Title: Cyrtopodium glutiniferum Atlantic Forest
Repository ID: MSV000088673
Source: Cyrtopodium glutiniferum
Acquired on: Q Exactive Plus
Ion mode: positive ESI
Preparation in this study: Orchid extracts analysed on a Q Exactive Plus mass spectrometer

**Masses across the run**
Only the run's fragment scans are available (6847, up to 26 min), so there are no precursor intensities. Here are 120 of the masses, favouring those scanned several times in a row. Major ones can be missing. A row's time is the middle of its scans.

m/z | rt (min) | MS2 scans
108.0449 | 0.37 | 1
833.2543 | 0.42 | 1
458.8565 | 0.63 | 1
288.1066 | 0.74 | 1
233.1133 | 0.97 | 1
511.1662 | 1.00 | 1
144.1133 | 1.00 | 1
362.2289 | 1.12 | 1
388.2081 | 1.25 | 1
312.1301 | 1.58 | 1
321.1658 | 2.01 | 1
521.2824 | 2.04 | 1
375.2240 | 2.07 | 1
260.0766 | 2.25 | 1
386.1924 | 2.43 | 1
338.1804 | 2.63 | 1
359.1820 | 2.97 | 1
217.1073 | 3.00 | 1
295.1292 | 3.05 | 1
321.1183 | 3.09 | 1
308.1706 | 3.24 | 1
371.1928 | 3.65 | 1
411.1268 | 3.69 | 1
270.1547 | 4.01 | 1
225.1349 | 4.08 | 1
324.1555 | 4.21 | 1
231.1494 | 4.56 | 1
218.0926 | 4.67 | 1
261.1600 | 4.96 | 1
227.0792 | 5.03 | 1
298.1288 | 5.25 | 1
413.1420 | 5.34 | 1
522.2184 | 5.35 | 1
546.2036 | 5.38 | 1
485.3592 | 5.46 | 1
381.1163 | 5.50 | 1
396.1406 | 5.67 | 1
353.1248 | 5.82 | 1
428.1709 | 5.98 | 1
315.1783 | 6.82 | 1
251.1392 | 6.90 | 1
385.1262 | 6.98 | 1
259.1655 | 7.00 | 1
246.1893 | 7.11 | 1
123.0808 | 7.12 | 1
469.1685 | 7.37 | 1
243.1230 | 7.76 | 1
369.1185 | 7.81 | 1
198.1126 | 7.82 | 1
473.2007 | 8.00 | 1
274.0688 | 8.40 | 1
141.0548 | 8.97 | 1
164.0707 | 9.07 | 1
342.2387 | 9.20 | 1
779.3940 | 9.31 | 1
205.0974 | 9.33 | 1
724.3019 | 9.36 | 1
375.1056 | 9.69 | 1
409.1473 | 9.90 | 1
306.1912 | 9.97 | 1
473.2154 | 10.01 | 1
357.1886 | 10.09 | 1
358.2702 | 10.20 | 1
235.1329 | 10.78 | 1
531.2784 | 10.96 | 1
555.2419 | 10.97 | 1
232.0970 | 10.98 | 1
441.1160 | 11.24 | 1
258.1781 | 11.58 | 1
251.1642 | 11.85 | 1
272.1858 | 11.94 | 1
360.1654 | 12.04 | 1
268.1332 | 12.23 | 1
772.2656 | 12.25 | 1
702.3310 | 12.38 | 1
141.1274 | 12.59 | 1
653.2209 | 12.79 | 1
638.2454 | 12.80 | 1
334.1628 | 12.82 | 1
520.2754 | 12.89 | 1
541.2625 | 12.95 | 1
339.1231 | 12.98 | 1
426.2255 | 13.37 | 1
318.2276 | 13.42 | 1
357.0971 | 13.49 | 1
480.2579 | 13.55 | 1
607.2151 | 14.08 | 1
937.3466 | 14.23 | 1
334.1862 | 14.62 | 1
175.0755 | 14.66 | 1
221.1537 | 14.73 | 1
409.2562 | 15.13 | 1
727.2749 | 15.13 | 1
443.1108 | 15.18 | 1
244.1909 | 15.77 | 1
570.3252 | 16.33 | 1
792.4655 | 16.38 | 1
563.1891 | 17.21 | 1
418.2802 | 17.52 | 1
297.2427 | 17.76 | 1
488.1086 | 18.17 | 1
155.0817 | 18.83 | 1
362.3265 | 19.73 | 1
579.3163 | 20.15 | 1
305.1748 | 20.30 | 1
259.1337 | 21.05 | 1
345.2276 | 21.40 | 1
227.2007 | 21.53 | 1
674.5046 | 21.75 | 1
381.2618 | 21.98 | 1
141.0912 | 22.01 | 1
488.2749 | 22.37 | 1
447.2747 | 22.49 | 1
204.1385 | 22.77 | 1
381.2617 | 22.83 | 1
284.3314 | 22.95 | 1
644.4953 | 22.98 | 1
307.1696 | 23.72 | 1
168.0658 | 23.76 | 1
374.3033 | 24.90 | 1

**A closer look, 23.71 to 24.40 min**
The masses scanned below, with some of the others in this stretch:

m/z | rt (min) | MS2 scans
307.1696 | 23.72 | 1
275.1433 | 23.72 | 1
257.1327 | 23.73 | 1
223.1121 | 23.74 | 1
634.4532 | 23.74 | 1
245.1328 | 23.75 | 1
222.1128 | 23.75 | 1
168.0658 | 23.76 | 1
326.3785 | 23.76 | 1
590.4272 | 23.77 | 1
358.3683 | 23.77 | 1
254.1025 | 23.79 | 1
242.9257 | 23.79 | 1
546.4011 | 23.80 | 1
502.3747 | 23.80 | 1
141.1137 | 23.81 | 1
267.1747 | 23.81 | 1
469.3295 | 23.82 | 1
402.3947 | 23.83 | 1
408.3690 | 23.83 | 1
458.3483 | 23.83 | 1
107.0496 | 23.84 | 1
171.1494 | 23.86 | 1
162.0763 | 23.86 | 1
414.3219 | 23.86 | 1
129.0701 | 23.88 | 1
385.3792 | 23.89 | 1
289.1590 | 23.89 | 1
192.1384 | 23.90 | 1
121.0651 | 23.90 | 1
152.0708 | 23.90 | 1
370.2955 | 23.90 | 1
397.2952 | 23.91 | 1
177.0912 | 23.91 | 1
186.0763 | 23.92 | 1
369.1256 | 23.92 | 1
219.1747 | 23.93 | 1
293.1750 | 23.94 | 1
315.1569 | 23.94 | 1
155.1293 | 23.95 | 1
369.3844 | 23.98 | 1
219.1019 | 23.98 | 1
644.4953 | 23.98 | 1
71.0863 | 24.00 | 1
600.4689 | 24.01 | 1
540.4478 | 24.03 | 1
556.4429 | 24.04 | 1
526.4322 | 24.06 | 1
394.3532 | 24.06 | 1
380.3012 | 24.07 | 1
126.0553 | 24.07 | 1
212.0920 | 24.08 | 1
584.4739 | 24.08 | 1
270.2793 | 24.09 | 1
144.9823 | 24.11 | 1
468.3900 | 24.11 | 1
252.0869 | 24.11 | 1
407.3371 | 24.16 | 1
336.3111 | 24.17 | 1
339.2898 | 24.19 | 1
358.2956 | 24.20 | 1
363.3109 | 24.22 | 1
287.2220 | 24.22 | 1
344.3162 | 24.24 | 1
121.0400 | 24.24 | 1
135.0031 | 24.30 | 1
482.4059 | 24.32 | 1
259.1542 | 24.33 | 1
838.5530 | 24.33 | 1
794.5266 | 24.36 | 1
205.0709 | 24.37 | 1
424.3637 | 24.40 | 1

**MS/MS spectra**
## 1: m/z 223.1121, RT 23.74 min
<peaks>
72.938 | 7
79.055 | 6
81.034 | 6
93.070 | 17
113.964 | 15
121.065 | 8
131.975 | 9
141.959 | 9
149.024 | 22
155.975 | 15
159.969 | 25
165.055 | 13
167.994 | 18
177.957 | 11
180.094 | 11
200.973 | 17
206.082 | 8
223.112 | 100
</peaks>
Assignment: Best ion formula, uncertain: C16H15O+. This spectrum alone may not be enough to confirm it. Much of the strong signal is not assigned to this ion.

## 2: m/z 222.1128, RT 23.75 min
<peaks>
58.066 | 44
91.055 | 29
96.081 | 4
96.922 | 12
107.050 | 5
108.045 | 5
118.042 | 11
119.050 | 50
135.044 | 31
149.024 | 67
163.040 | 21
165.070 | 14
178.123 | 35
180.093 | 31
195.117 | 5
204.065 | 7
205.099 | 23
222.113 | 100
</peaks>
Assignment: The ion is C12H16NO3+. (p = 0.96)

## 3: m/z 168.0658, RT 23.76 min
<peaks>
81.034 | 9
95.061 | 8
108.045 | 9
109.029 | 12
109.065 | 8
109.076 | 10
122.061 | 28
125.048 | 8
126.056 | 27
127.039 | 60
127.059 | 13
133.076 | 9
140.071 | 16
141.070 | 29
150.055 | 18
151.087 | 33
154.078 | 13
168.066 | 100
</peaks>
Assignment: The ion is C8H10NO3+. (p = 1.00)

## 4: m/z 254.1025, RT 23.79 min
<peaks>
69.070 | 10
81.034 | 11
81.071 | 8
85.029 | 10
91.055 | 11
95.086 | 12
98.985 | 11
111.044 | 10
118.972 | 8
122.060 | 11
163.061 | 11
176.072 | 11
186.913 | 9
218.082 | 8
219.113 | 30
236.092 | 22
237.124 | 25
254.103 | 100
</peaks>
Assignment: Losses from the precursor: H2O to 236.092, 2 H2O to 218.082, C5H8O4 to 122.060. C12H16NO5+; most likely C12H15NO5 as [M+H]+. No structure assigned. A better scan would help confirm this. (p = 0.76)

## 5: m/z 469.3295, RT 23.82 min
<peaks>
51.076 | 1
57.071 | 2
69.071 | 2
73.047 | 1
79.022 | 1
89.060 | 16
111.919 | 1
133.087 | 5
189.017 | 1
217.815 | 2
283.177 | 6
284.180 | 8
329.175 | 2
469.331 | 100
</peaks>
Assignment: Best ion formula, uncertain: C28H46NaO4+. This spectrum alone may not be enough to confirm it. (p = 0.66)

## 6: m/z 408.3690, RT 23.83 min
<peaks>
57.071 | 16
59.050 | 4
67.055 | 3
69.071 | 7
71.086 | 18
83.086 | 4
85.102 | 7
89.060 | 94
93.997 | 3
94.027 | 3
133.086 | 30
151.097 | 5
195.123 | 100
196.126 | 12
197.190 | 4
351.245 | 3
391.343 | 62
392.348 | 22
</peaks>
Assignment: Losses from the precursor: NH3 to 391.343. [M+NH4]+ of C22H46O5; a weak lead is 2-[2-[2-(2-tetradecoxyethoxy)ethoxy]ethoxy]ethanol, CCCCCCCCCCCCCCOCCOCCOCCOCCO or something close to it. (p = 0.66) Class: Organooxygen compounds.

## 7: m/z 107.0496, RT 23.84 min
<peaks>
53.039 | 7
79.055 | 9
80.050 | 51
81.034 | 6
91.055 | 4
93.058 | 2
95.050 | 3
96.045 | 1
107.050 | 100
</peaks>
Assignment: Losses from the precursor: CO to 79.055. The ion is C7H7O+.

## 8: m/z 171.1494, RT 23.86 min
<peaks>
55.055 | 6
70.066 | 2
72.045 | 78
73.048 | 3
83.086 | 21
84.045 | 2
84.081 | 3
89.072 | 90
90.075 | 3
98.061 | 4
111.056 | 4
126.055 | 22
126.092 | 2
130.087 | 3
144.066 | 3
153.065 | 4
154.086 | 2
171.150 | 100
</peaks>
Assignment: C9H19N2O+; most likely C9H18N2O as [M+H]+. No structure assigned. (p = 0.95).
Ranked candidates for C9H18N2O [M+H]+:
  3-Cyclohexyl-1,1-dimethylurea, CN(C)C(=O)NC1CCCCC1 (0.20)
  not listed (0.80)

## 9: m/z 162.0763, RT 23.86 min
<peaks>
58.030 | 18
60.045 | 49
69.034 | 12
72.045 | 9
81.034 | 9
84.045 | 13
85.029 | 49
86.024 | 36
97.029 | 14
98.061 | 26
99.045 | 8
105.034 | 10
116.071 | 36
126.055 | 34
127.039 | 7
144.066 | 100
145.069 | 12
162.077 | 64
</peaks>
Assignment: The ion is C6H12NO4+. (p = 1.00).
Ranked candidates:
  2-amino-3,4,5,6-tetrahydroxyhexanal, NC(C=O)C(O)C(O)C(O)CO as [M+H-H2O]+ (0.11)
  Glucosamine, NC1C(O)OC(CO)C(O)C1O as [M+H-H2O]+ (0.05)
  3-amino-2,3-dideoxy-scyllo-inosose, NC1CC(=O)C(O)C(O)C1O as [M+H]+ (0.03)
  not listed (0.81)

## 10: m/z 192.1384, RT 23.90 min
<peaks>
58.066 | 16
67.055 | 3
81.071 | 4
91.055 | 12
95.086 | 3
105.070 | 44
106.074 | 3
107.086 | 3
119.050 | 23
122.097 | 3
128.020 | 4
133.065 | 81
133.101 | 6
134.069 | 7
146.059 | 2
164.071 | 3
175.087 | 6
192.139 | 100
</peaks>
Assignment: The ion is C12H18NO+. (p = 0.99)

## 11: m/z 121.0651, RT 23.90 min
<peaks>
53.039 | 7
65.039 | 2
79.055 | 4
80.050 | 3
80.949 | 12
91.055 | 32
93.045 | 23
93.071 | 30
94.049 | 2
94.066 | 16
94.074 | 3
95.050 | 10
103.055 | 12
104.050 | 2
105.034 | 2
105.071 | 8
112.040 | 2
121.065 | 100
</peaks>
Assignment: The ion is C8H9O+. (p = 1.00)

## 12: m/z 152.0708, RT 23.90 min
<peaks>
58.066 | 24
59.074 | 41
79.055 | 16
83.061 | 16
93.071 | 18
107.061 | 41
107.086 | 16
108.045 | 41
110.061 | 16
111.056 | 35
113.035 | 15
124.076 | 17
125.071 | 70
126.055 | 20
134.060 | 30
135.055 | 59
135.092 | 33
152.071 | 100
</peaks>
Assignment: Losses from the precursor: H2O to 134.060, CO to 124.076, C2H2O to 110.061. The ion is C8H10NO2+.

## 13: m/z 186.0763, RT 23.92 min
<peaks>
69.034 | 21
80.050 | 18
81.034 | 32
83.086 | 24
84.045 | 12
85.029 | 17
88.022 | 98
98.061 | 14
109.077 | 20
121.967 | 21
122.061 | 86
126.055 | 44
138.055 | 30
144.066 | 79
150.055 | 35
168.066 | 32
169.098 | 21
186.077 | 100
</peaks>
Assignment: Losses from the precursor: 2 H2O to 150.055, C2H2O to 144.066, C2H4O2 to 126.055, CH2O2 + H2O to 122.061. The ion is C8H12NO4+. (p = 1.00).
Ranked candidates:
  N-Acetyl-D-Mannosamine, CC(=O)NC(C=O)C(O)C(O)C(O)CO as [M+H-2H2O]+ (0.21)
  2-Acetamidoglucal, CC(=O)NC1=COC(CO)C(O)C1O as [M+H-H2O]+ (0.06)
  CC(=O)NC1C2OCC(O2)C(O)C1O as [M+H-H2O]+ (0.04)
  not listed (0.69)

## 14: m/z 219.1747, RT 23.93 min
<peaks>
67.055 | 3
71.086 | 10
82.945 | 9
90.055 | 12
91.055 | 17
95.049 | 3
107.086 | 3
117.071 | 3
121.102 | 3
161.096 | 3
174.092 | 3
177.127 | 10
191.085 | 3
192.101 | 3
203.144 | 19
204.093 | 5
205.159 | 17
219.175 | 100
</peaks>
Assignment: The ion is C15H23O+. (p = 1.00).
Ranked candidates for C15H24O2 [M+H-H2O]+:
  3,5-Di-tert-butyl-4-hydroxybenzyl alcohol, CC(C)(C)c1cc(CO)cc(C(C)(C)C)c1O (0.06)
  2,6-di-tert-butyl-4-methoxyphenol, COc1cc(C(C)(C)C)c(O)c(C(C)(C)C)c1 (0.05)
  not listed (0.89)

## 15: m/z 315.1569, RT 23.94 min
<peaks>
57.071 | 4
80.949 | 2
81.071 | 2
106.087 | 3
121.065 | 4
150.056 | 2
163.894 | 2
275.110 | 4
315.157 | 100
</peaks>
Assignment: Best ion formula, uncertain: C17H24NaO4+. A better scan would help confirm this.

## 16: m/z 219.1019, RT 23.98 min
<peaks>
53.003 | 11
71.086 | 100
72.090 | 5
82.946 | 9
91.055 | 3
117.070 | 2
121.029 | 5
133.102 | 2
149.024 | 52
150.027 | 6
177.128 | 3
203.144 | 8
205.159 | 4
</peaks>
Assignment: The ion is C13H15O3+. (p = 1.00) Class: Benzene and substituted derivatives.

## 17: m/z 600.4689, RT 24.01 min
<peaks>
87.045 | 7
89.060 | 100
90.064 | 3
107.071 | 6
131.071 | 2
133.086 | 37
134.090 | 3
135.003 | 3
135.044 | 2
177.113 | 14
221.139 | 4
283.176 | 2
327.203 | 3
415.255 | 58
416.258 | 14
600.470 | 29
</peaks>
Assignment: Likely Polidocanol, CCCCCCCCCCCCOCCOCCOCCOCCOCCOCCOCCOCCOCCO or a close isomer (C30H62O10, [M+NH4]+). (p = 0.72) Class: Organooxygen compounds.

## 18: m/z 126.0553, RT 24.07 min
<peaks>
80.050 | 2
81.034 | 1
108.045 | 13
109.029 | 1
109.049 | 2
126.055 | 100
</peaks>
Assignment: C6H8NO2+; most likely C6H7NO2 as [M+H]+. No structure assigned. (p = 0.99).
Ranked candidates for C6H7NO2 [M+H]+:
  4-iminocyclohexa-1,5-diene-1,3-diol, N=C1C=CC(O)=CC1O (0.12)
  4-Aminocatechol, Nc1ccc(O)c(O)c1 (0.11)
  2-aminobenzene-1,3-diol, Nc1c(O)cccc1O (0.07)
  3-aminobenzene-1,2-diol, Nc1cccc(O)c1O (0.05)
  aminohydroquinone, Nc1cc(O)ccc1O (0.04)
  not listed (0.61)

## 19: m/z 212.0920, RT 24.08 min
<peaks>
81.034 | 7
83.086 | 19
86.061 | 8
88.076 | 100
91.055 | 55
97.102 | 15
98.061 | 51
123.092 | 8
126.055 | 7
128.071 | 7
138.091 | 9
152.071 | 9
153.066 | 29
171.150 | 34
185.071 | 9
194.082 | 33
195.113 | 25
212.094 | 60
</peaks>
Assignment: The ion is C10H14NO4+. (p = 0.99)

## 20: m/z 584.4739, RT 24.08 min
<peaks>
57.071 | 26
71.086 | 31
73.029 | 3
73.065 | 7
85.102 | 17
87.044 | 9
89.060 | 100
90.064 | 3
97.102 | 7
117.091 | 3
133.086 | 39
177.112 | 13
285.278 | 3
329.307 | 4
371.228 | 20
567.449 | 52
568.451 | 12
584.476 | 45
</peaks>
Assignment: Losses from the precursor: NH3 to 567.449. [M+NH4]+ of C30H62O9; a weak lead is CCCCCCCCCCCCCCOCCOCCOCCOCCOCCOCCOCCOCCO or something close to it. (p = 0.61)

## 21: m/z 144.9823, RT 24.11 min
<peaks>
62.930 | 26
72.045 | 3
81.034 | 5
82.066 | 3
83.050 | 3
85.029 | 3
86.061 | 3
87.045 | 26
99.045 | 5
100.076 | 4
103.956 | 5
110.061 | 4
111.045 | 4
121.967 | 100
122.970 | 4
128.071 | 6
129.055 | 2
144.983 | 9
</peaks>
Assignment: Likely inorganic or metal-containing ion. (p = 0.80)

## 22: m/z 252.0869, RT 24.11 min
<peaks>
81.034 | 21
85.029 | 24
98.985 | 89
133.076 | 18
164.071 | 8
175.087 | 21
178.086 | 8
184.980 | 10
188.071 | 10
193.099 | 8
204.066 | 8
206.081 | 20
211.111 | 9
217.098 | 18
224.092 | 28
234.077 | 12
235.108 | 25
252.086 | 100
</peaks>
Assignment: Losses from the precursor: H2O to 234.077, CO to 224.092, CH2O2 to 206.081, CH2O2 + H2O to 188.071. Best ion formula, uncertain: C12H14NO5+. This spectrum alone may not be enough to confirm it.

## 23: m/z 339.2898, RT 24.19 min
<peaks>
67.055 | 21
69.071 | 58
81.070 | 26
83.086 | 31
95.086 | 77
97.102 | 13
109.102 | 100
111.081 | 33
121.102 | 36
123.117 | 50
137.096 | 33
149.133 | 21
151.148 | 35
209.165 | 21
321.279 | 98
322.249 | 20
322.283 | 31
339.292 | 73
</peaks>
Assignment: C21H39O3+; most likely C21H38O3 as [M+H]+. No structure assigned. (p = 0.74)

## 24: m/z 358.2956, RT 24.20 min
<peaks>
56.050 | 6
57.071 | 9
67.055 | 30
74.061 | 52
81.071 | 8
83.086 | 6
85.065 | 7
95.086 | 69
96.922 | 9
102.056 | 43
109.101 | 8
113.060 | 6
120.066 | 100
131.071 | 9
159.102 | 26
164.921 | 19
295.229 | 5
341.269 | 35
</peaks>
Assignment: The ion is C20H40NO4+. (p = 1.00) Class: Carboxylic acids and derivatives.

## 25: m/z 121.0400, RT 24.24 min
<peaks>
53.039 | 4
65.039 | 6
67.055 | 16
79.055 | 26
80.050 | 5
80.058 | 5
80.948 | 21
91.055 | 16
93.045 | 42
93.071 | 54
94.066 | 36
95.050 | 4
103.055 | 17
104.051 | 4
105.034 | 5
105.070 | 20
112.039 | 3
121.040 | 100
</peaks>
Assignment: Losses from the precursor: CO to 93.045. Best ion formula, uncertain: C6H5N2O+. This spectrum alone may not be enough to confirm it.

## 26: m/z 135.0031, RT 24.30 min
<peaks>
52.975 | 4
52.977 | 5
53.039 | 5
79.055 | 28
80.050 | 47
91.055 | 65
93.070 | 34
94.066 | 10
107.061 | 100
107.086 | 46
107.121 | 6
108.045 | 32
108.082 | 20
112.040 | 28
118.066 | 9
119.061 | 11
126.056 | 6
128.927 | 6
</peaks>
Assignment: No formula scored well. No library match.

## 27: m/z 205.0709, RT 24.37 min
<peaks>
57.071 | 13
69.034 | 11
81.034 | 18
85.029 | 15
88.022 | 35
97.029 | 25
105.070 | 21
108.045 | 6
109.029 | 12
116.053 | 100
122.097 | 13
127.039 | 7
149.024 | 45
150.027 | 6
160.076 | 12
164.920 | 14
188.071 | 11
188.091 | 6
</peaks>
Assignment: The ion is C8H13O6+.

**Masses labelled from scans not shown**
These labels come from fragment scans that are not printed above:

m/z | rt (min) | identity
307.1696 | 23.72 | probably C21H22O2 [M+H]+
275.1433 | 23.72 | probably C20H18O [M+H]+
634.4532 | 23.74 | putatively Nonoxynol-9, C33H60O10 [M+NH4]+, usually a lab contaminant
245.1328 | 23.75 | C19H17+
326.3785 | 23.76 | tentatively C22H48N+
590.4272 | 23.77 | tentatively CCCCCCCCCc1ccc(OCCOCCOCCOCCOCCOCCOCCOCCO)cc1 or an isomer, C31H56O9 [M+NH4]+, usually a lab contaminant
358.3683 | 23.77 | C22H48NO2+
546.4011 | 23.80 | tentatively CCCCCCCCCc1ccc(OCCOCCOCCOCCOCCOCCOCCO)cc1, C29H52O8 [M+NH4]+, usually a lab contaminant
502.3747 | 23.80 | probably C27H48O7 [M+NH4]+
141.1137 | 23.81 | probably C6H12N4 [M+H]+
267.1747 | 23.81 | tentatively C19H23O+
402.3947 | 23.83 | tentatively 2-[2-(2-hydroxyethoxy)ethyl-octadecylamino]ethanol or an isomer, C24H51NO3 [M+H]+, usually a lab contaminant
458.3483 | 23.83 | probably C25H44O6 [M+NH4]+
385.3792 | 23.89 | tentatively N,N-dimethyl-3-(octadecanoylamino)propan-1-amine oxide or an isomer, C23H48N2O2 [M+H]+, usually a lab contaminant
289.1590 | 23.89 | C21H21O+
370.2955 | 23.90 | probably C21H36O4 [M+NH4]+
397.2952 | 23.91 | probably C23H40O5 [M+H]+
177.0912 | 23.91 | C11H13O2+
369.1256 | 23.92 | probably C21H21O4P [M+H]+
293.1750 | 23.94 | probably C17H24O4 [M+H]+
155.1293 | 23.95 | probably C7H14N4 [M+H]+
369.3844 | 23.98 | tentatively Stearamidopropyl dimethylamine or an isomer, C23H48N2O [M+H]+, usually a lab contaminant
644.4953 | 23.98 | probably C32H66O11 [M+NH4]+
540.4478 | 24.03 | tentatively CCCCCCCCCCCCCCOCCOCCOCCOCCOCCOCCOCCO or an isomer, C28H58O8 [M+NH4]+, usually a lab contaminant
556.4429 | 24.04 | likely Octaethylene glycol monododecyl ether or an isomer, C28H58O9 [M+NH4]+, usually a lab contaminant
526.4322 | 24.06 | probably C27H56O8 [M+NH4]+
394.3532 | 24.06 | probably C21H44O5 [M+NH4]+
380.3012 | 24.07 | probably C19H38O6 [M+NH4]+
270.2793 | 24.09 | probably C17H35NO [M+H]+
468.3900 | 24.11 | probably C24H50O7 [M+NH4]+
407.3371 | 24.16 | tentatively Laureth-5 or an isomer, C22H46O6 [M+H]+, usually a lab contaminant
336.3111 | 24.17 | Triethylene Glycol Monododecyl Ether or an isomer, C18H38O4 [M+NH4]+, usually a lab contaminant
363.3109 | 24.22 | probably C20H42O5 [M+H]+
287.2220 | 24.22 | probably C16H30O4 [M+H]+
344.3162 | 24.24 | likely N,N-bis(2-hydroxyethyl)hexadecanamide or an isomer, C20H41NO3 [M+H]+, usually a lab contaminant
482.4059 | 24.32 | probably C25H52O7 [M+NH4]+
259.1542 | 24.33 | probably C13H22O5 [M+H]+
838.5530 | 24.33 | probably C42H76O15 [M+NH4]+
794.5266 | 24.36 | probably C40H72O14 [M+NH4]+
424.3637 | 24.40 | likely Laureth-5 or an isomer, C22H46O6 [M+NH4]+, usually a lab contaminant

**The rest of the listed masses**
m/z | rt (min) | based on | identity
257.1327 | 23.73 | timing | probably [M+H-H2O]+ of the molecule that gives 275.1433 (C20H18O)
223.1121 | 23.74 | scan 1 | tentatively C16H15O+ (the spectrum may be mixed)
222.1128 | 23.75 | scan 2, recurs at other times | C12H16NO3+ (perhaps background, or a peak's tail)
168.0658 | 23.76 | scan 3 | C8H10NO3+
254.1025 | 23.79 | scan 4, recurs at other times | probably C12H15NO5 [M+H]+ (perhaps background, or a peak's tail)
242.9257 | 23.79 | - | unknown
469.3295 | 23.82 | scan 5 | tentatively C28H46NaO4+
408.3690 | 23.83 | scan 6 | tentatively 2-[2-[2-(2-tetradecoxyethoxy)ethoxy]ethoxy]ethanol or an isomer, C22H46O5 [M+NH4]+, usually a lab contaminant
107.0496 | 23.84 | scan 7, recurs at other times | probably C7H7O+ (perhaps background, or a peak's tail)
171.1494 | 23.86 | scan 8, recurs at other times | probably C9H18N2O [M+H]+ (perhaps background, or a peak's tail)
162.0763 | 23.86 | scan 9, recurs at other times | C6H12NO4+ (perhaps background, or a peak's tail)
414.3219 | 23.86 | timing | probably [M+NH4]+ of the molecule that gives 397.2952 (C23H40O5)
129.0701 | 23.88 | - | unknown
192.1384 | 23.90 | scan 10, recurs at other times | C12H18NO+ (perhaps background, or a peak's tail)
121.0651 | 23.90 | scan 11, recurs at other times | C8H9O+ (perhaps background, or a peak's tail)
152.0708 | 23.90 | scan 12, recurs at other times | probably C8H10NO2+ (perhaps background, or a peak's tail)
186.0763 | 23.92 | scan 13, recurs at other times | C8H12NO4+ (perhaps background, or a peak's tail)
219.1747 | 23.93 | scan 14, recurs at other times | C15H23O+ (perhaps background, or a peak's tail)
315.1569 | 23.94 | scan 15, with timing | probably [M+Na]+ of the molecule that gives 293.1750 (C17H24O4)
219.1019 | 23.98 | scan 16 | C13H15O3+
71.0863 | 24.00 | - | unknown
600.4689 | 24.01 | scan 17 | likely Polidocanol or an isomer, C30H62O10 [M+NH4]+, usually a lab contaminant
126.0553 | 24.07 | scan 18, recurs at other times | probably C6H7NO2 [M+H]+ (perhaps background, or a peak's tail)
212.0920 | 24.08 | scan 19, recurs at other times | C10H14NO4+ (perhaps background, or a peak's tail)
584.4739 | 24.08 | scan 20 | tentatively CCCCCCCCCCCCCCOCCOCCOCCOCCOCCOCCOCCOCCO or an isomer, C30H62O9 [M+NH4]+, usually a lab contaminant
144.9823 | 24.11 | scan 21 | probably an inorganic or metal-containing ion
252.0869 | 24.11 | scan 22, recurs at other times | tentatively C12H14NO5+ (perhaps background, or a peak's tail)
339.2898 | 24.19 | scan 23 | probably C21H38O3 [M+H]+
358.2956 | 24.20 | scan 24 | C20H40NO4+
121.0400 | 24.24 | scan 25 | tentatively C6H5N2O+
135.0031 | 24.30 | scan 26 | unknown
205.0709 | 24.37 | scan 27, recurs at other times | probably C8H13O6+ (perhaps background, or a peak's tail)

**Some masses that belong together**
- At 23.72 min, 2 masses probably come from one molecule, C20H18O: 275.1433 [M+H]+ and 257.1327 [M+H-H2O]+.
- At 23.91 min, 2 masses probably come from one molecule, C23H40O5: 397.2952 [M+H]+ and 414.3219 [M+NH4]+.
- At 23.94 min, 2 masses probably come from one molecule, C17H24O4: 293.1750 [M+H]+ and 315.1569 [M+Na]+.